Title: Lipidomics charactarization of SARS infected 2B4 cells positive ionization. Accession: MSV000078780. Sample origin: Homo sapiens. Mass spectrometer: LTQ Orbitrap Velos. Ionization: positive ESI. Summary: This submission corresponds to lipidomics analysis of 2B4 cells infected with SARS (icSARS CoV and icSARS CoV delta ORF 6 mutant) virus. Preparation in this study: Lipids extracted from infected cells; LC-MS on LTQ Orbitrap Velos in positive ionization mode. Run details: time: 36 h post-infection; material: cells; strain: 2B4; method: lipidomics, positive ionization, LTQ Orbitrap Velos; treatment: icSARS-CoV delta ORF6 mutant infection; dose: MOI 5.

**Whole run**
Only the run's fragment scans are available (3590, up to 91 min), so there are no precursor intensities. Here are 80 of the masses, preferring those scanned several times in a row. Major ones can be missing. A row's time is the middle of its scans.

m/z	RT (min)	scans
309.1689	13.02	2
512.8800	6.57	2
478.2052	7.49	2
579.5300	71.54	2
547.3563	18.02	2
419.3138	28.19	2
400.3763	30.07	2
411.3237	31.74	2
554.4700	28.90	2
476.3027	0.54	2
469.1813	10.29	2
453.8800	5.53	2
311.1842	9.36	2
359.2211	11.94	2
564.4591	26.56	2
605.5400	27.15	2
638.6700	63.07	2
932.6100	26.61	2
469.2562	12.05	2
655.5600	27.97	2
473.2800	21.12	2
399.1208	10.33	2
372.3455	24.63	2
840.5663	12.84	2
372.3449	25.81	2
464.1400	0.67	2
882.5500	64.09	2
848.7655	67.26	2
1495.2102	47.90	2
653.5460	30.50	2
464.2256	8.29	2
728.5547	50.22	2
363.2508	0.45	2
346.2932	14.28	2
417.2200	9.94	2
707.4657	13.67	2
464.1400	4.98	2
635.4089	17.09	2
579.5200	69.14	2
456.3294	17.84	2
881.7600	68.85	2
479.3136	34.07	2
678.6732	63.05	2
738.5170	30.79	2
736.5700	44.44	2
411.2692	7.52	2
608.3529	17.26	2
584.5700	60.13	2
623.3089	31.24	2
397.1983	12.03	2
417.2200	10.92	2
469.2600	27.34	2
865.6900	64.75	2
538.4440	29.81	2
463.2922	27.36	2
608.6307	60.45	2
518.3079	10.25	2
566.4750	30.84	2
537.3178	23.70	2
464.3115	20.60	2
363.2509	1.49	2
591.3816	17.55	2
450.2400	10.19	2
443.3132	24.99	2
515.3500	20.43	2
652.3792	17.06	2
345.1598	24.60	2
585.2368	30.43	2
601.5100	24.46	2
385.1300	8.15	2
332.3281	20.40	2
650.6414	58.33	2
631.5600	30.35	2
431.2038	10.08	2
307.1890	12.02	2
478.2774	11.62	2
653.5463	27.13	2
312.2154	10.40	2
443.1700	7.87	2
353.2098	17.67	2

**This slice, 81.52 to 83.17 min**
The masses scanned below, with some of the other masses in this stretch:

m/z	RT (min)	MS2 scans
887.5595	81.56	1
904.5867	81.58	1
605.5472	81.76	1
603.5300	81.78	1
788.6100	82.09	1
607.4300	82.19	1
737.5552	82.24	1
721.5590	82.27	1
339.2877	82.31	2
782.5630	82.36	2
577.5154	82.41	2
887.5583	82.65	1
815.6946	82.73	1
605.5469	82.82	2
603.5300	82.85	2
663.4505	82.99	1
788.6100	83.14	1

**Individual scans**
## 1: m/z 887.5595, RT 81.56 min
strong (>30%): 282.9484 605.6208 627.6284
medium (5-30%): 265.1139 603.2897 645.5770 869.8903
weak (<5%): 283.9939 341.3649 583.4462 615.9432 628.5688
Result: Tentatively the lipid PI 36:1 (C45H85O13P, [M+Na]+). A better scan would help confirm this. Confidence 0.64.
Assigned peaks: 627.6284: C40H83O4+; 605.6208: C41H81O2+; 603.2897: C27H49NaO11P+; 282.9484: C6H4O11P+

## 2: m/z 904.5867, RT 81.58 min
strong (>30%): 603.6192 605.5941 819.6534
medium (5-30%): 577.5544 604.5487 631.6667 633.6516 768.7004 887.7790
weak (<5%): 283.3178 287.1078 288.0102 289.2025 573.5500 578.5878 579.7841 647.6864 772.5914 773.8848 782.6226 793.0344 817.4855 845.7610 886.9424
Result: Ion formula probably C47H87NO13P+. A better scan would help confirm this.

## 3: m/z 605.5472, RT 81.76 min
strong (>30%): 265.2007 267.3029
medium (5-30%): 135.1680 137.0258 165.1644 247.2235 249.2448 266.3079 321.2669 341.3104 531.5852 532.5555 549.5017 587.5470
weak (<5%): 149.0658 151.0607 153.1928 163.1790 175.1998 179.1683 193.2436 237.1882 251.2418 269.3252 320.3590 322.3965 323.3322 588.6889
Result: Ion formula probably C39H73O4+. A better scan would help confirm this.

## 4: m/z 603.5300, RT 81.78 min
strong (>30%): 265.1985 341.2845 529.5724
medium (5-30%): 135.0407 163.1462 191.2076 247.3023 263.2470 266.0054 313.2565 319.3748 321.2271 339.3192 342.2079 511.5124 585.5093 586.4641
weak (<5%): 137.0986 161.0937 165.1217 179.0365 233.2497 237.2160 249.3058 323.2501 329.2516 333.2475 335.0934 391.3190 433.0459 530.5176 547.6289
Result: Ion formula probably C39H71O4+. A better scan would help confirm this. Some main peaks are unassigned, so the spectrum may be mixed.

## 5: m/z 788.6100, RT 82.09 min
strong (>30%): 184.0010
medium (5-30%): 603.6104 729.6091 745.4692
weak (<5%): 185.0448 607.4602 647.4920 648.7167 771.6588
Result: Ion formula probably C44H87NO8P+. A better scan would help confirm this.

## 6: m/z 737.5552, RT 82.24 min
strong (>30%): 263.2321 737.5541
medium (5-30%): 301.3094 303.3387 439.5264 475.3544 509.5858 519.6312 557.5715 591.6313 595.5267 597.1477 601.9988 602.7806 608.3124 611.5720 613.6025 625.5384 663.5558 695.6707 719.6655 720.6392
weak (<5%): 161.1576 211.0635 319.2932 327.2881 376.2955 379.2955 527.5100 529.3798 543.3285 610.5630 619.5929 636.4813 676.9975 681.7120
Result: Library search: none. Tentative formulas, best first: C42H78N2O6P+, score 0.11. Neutral losses: C2H2O3 to 663.5558.

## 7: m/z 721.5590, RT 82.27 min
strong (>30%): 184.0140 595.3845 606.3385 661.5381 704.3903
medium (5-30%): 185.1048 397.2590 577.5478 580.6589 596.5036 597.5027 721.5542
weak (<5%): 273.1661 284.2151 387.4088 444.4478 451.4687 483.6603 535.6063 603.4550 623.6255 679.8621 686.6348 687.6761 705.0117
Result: Ion formula probably C42H78N2O5P+. A better scan would help confirm this.

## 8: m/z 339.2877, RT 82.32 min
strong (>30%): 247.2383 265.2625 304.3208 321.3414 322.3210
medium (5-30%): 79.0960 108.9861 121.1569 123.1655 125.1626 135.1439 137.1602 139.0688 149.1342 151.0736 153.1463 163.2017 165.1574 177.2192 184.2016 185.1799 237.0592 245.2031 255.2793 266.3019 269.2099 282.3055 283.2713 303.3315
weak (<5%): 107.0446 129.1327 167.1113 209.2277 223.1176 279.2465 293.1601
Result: Ion formula C21H39O3+; adduct and structure open. A better scan would help confirm this. Some main peaks are unassigned, so the spectrum may be mixed.

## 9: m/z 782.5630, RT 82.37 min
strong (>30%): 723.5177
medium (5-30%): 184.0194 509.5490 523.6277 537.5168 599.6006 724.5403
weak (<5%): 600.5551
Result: Ion formula probably C42H82NNaO8P+. A better scan would help confirm this.

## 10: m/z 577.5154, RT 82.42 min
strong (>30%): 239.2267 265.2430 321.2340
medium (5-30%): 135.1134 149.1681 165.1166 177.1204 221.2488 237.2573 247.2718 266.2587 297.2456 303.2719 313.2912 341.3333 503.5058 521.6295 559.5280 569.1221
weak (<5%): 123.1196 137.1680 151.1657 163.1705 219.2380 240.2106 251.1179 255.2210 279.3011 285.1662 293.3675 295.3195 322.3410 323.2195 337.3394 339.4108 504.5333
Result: Ion formula C37H69O4+; adduct and structure open. A better scan would help confirm this.

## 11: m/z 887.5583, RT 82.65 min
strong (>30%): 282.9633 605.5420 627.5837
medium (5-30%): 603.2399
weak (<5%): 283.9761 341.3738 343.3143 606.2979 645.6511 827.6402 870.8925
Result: Probably PI 38:4, C47H83O13P, as [M+H]+. A better scan would help confirm this. Confidence 0.73.

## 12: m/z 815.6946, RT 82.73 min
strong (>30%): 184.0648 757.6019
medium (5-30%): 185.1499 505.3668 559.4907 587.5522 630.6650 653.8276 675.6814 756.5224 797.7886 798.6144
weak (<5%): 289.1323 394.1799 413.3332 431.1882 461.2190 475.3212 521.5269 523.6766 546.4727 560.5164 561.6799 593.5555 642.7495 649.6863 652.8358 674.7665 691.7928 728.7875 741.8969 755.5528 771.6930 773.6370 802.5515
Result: Ion formula probably C47H96N2O6P+. Confidence 0.60.
Assigned peaks: 587.5522: C36H76O3P+

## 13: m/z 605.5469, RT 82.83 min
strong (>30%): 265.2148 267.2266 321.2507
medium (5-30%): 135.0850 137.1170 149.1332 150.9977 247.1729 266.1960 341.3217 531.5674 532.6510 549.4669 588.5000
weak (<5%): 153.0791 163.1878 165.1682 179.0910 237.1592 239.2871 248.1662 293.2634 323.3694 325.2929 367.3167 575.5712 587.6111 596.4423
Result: Ion formula probably C39H73O4+.

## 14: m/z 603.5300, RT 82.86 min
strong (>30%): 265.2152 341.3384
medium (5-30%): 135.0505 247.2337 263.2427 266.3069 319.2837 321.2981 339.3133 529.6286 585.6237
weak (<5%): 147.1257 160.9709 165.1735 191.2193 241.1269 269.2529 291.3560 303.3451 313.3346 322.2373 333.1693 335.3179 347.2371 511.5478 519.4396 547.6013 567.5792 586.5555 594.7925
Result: Ion formula C39H71O4+; adduct and structure open. A better scan would help confirm this.

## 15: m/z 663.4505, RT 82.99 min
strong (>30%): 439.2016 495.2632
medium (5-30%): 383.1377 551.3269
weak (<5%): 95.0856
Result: Likely Tris(2,4-di-tert-butylphenyl)phosphate, CC(C)(C)c1ccc(OP(=O)(Oc2ccc(C(C)(C)C)cc2C(C)(C)C)Oc2ccc(C(C)(C)C)cc2C(C)(C)C)c(C(C)(C)C)c1 or a close isomer (C42H63O4P, [M+H]+). Confidence 0.82. Class: Organic phosphoric acids and derivatives.
Structure candidates for C42H63O4P [M+H]+, most likely first: Tris(2,4-di-tert-butylphenyl)phosphate, CC(C)(C)c1ccc(OP(=O)(Oc2ccc(C(C)(C)C)cc2C(C)(C)C)Oc2ccc(C(C)(C)C)cc2C(C)(C)C)c(C(C)(C)C)c1 0.43; tris(3,5-ditert-butylphenyl) phosphate, CC(C)(C)c1cc(OP(=O)(Oc2cc(C(C)(C)C)cc(C(C)(C)C)c2)Oc2cc(C(C)(C)C)cc(C(C)(C)C)c2)cc(C(C)(C)C)c1 0.03; not listed 0.54
Assigned peaks: 551.3269: C34H48O4P+; 495.2632: C30H40O4P+; 439.2016: C26H32O4P+; 383.1377: C22H24O4P+

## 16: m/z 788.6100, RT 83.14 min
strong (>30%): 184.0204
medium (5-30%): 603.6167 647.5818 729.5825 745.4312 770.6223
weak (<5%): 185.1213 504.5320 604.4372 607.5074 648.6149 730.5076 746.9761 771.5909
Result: Ion formula probably C44H87NO8P+. A better scan would help confirm this.

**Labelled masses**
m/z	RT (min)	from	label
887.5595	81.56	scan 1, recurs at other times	tentatively PI 36:1, C45H85O13P [M+Na]+ (perhaps background, or a peak's tail)
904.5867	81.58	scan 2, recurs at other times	tentatively C47H87NO13P+ (perhaps background, or a peak's tail)
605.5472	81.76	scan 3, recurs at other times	tentatively C39H73O4+ (perhaps background, or a peak's tail)
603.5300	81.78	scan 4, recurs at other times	tentatively C39H71O4+ (the spectrum may be mixed) (perhaps background, or a peak's tail)
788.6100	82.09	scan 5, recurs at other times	tentatively C44H87NO8P+ (perhaps background, or a peak's tail)
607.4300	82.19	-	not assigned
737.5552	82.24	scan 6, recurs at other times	not assigned (perhaps background, or a peak's tail)
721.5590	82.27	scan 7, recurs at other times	tentatively C42H78N2O5P+ (perhaps background, or a peak's tail)
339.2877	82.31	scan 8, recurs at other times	probably C21H39O3+ (the spectrum may be mixed) (perhaps background, or a peak's tail)
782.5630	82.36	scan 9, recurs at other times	tentatively C42H82NNaO8P+ (perhaps background, or a peak's tail)
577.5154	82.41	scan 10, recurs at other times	probably C37H69O4+ (perhaps background, or a peak's tail)
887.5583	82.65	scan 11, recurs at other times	likely PI 38:4, C47H83O13P [M+H]+ (perhaps background, or a peak's tail)
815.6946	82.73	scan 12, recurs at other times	tentatively C47H96N2O6P+ (perhaps background, or a peak's tail)
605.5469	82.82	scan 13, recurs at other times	tentatively C39H73O4+ (perhaps background, or a peak's tail)
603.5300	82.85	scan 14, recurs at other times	probably C39H71O4+ (perhaps background, or a peak's tail)
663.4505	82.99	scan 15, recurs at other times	likely Tris(2,4-di-tert-butylphenyl)phosphate or an isomer, C42H63O4P [M+H]+, usually a lab contaminant (perhaps background, or a peak's tail)
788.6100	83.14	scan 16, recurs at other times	tentatively C44H87NO8P+ (perhaps background, or a peak's tail)